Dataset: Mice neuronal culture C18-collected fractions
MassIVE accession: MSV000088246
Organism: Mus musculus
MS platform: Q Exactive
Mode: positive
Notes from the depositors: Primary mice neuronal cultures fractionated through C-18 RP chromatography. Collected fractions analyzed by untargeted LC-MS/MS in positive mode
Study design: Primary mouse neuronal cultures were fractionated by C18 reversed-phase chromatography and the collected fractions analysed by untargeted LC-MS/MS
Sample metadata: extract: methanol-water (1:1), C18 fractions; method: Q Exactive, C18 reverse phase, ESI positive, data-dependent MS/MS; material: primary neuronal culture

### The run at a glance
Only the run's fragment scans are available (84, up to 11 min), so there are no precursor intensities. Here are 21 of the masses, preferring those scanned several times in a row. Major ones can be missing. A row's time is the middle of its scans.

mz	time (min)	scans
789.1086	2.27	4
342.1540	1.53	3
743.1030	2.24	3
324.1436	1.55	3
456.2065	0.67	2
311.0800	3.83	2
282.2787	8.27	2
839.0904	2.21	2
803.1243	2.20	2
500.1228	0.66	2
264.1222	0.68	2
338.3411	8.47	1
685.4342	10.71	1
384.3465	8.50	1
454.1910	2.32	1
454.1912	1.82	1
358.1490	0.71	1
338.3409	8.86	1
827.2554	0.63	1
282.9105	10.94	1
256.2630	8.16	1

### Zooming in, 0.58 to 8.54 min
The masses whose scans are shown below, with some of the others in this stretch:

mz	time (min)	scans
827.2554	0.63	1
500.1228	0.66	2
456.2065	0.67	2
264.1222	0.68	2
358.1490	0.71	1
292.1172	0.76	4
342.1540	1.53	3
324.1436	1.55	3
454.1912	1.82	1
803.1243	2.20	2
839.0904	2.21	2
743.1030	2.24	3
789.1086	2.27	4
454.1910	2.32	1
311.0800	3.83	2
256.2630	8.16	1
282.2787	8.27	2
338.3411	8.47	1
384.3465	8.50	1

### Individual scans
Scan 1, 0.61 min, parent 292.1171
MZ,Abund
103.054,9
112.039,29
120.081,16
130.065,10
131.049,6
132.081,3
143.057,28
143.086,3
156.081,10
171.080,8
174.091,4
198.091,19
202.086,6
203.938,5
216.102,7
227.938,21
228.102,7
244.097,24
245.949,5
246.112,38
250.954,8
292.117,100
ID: Tentative composition C15H18NO5+. Confidence 0.88.
Peak assignments:
103.054 C8H7+
112.039 C5H6NO2+
120.081 C8H10N+
130.065 C9H8N+
131.049 C9H7O+
132.081 C9H10N+
143.086 C11H11+
156.081 C11H10N+
171.080 C12H11O+
174.091 C11H12NO+
198.091 C13H12NO+ (C2H6O4 lost)
202.086 C12H12NO2+ (C3H6O3 lost)
216.102 C13H14NO2+ (C2H4O3 lost)
228.102 C14H14NO2+ (CH2O2 + H2O lost)
244.097 C14H14NO3+ (CH4O2 lost)
246.112 C14H16NO3+ (CH2O2 lost)
292.117 C15H18NO5+ (precursor)

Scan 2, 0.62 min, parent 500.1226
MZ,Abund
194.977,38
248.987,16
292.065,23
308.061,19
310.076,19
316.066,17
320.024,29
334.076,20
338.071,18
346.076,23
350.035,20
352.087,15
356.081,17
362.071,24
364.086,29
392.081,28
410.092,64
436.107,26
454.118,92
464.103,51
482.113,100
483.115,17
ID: Reads as iron adduct ion (FeC17H34NO10S+). Confidence 0.65.

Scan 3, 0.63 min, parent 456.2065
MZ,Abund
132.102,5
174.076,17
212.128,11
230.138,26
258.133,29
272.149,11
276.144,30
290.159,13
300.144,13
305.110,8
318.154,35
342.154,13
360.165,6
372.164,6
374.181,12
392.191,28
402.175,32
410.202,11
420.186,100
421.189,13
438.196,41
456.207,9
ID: Likely formula C18H33NO12 ([M+H]+, ion C18H34NO12+). Confidence 0.81.
Structure candidates for C18H33NO12 [M+H]+, most likely first:
CC(C)CC(NCC1(O)OCC(O)C(OC2OC(CO)C(O)C(O)C2O)C1O)C(=O)O 8%
CCC(C)C(C(=O)O)N(CC1(O)OCC(O)C(O)C1O)CC1(O)OCC(O)C(O)C1O (in silico) 4%
none of these 88%
Peak assignments:
132.102 C6H14NO2+
174.076 C7H12NO4+
212.128 C11H18NO3+
230.138 C11H20NO4+
258.133 C12H20NO5+
272.149 C13H22NO5+
276.144 C12H22NO6+
290.159 C13H24NO6+
318.154 C14H24NO7+
342.154 C16H24NO7+
360.165 C16H26NO8+
372.164 C17H26NO8+
374.181 C17H28NO8+
392.191 C17H30NO9+ (CH2O2 + H2O lost)
402.175 C18H28NO9+ (3 H2O lost)
410.202 C17H32NO10+ (CH2O2 lost)
420.186 C18H30NO10+ (2 H2O lost)
438.196 C18H32NO11+ (H2O lost)
456.207 C18H34NO12+ (precursor)

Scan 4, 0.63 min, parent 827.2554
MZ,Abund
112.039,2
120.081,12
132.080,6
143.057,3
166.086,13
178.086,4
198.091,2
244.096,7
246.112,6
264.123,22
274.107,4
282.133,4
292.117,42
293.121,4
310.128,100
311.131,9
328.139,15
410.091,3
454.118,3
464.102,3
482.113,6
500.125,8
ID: Fragments with one fitting formula: 132.080 C9H10N+, 120.081 C8H10N+. No confident formula. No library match.

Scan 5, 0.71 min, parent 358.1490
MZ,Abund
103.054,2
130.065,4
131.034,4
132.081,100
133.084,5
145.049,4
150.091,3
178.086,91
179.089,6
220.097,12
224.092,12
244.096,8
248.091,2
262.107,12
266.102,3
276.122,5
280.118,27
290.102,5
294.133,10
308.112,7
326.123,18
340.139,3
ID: Ion formula C16H24NO8+; adduct and structure open. Confidence 0.98.
Peak assignments:
130.065 C9H8N+
132.081 C9H10N+
145.049 C6H9O4+
178.086 C10H12NO2+
220.097 C12H14NO3+
224.092 C11H14NO4+
244.096 C14H14NO3+
262.107 C14H16NO4+
276.122 C15H18NO4+
280.118 C14H18NO5+ (C2H6O3 lost)
290.102 C15H16NO5+
294.133 C15H20NO5+ (CH2O2 + H2O lost)
308.112 C15H18NO6+
326.123 C15H20NO7+ (CH4O lost)

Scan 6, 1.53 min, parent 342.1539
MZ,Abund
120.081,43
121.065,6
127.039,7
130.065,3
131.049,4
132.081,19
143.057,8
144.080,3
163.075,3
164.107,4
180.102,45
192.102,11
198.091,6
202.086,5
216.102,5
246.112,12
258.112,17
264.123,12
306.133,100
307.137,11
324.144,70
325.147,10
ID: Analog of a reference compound (O=CC(NC(Cc1ccccc1)C(=O)O)C(O)C(O)C(O)CO); mass difference +14.0157, +CH2. Ion C16H24NO7+, neutral C16H23NO7. The formula is firmer than the structure.
Peak assignments:
120.081 C8H10N+
121.065 C8H9O+
127.039 C6H7O3+
130.065 C9H8N+
131.049 C9H7O+
132.081 C9H10N+
144.080 C10H10N+
163.075 C10H11O2+
180.102 C10H14NO2+
192.102 C11H14NO2+
198.091 C13H12NO+
216.102 C13H14NO2+
246.112 C14H16NO3+
258.112 C15H16NO3+
264.123 C14H18NO4+ (C2H6O3 lost)
306.133 C16H20NO5+ (2 H2O lost)
324.144 C16H22NO6+ (H2O lost)

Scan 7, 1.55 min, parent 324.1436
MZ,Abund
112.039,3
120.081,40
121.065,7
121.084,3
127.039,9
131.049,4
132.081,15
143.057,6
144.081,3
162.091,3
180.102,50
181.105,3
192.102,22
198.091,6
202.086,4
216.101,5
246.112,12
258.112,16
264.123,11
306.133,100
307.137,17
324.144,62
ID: Ion formula C16H22NO6+; adduct and structure open. Confidence 0.99.
Peak assignments:
120.081 C8H10N+
121.065 C8H9O+
127.039 C6H7O3+
131.049 C9H7O+
132.081 C9H10N+
180.102 C10H14NO2+
192.102 C11H14NO2+
198.091 C13H12NO+
216.101 C13H14NO2+
246.112 C14H16NO3+ (C2H6O3 lost)
258.112 C15H16NO3+
264.123 C14H18NO4+ (C2H4O2 lost)
306.133 C16H20NO5+ (H2O lost)
324.144 C16H22NO6+ (precursor)

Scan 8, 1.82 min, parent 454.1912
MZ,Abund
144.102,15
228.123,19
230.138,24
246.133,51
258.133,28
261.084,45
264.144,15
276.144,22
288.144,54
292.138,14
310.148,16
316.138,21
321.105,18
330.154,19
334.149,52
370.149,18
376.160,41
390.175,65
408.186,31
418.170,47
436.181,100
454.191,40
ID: Level 4: C18H32NO12+.
Peak assignments:
144.102 C7H14NO2+
228.123 C11H18NO4+
230.138 C11H20NO4+
246.133 C11H20NO5+
258.133 C12H20NO5+
261.084 C10H15NO7+•
264.144 C11H22NO6+
276.144 C12H22NO6+
288.144 C13H22NO6+
292.138 C12H22NO7+
310.148 C12H24NO8+
316.138 C14H22NO7+
321.105 C12H19NO9+•
330.154 C15H24NO7+
334.149 C14H24NO8+
370.149 C17H24NO8+
376.160 C16H26NO9+ (C2H6O3 lost)
390.175 C17H28NO9+ (CH2O2 + H2O lost)
408.186 C17H30NO10+ (CH2O2 lost)
418.170 C18H28NO10+ (2 H2O lost)
436.181 C18H30NO11+ (H2O lost)
454.191 C18H32NO12+ (precursor)

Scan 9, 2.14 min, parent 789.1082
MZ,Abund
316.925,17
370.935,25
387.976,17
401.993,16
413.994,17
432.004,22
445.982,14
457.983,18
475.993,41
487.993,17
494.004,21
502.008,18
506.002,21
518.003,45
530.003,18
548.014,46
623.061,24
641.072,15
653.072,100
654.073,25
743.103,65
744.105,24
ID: Precursor loses CH2O2 to 743.103. No confident formula. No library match.

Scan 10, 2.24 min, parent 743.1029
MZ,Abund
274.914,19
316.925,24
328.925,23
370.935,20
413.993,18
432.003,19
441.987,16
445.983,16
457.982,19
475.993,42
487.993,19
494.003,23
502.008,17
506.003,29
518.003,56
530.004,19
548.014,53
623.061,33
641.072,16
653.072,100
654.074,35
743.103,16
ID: No confident formula. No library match.

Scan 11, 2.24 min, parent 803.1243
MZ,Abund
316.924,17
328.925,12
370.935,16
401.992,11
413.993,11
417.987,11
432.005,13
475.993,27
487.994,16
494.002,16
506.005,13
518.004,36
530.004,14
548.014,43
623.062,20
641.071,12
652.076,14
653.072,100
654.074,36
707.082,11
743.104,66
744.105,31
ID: Precursor loses C2H4O2 to 743.104, C6H10O5 to 641.071, C6H12O6 to 623.062. No confident formula. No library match.

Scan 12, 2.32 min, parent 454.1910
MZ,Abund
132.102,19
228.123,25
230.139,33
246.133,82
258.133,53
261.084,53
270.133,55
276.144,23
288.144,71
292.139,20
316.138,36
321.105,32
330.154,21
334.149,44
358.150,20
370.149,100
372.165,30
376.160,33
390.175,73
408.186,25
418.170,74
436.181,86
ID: Formula only (level 4): ion C18H32NO12+; adduct uncertain.
Peak assignments:
132.102 C6H14NO2+
228.123 C11H18NO4+
230.139 C11H20NO4+
246.133 C11H20NO5+
258.133 C12H20NO5+
261.084 C10H15NO7+•
270.133 C13H20NO5+
276.144 C12H22NO6+
288.144 C13H22NO6+
292.139 C12H22NO7+
316.138 C14H22NO7+
321.105 C12H19NO9+•
330.154 C15H24NO7+
334.149 C14H24NO8+
358.150 C16H24NO8+
370.149 C17H24NO8+
372.165 C17H26NO8+
376.160 C16H26NO9+ (C2H6O3 lost)
390.175 C17H28NO9+ (CH2O2 + H2O lost)
408.186 C17H30NO10+ (CH2O2 lost)
418.170 C18H28NO10+ (2 H2O lost)
436.181 C18H30NO11+ (H2O lost)

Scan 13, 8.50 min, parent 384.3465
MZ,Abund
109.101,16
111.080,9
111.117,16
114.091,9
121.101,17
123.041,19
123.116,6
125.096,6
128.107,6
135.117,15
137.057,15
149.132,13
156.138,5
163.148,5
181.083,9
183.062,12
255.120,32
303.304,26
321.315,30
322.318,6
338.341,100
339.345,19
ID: Likely formula C23H45NO3 ([M+H]+, ion C23H46NO3+). Confidence 0.97.
Peak assignments:
109.101 C8H13+
111.080 C7H11O+
111.117 C8H15+
114.091 C6H12NO+
121.101 C9H13+
123.116 C9H15+
125.096 C8H13O+
128.107 C7H14NO+
135.117 C10H15+
149.132 C11H17+
156.138 C9H18NO+
163.148 C12H19+
303.304 C22H39+
321.315 C22H41O+ (CH5NO2 lost)
338.341 C22H44NO+ (CH2O2 lost)

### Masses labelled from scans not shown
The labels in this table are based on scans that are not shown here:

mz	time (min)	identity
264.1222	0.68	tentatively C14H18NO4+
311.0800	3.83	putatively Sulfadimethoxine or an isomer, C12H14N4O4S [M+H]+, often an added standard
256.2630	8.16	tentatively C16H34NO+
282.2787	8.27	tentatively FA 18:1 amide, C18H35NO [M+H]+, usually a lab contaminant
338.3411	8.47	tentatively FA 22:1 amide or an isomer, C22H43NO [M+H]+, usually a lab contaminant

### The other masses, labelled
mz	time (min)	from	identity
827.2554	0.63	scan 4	unassigned
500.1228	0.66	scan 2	probably an iron adduct ion
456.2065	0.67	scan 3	probably C18H33NO12 [M+H]+
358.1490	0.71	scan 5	C16H24NO8+
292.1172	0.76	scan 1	tentatively C15H18NO5+
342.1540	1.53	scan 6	C16H24NO7+
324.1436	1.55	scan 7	C16H22NO6+
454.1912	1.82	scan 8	C18H32NO12+
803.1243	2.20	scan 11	unassigned
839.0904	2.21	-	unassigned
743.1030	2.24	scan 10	unassigned
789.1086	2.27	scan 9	unassigned
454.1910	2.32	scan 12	C18H32NO12+
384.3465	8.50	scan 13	probably C23H45NO3 [M+H]+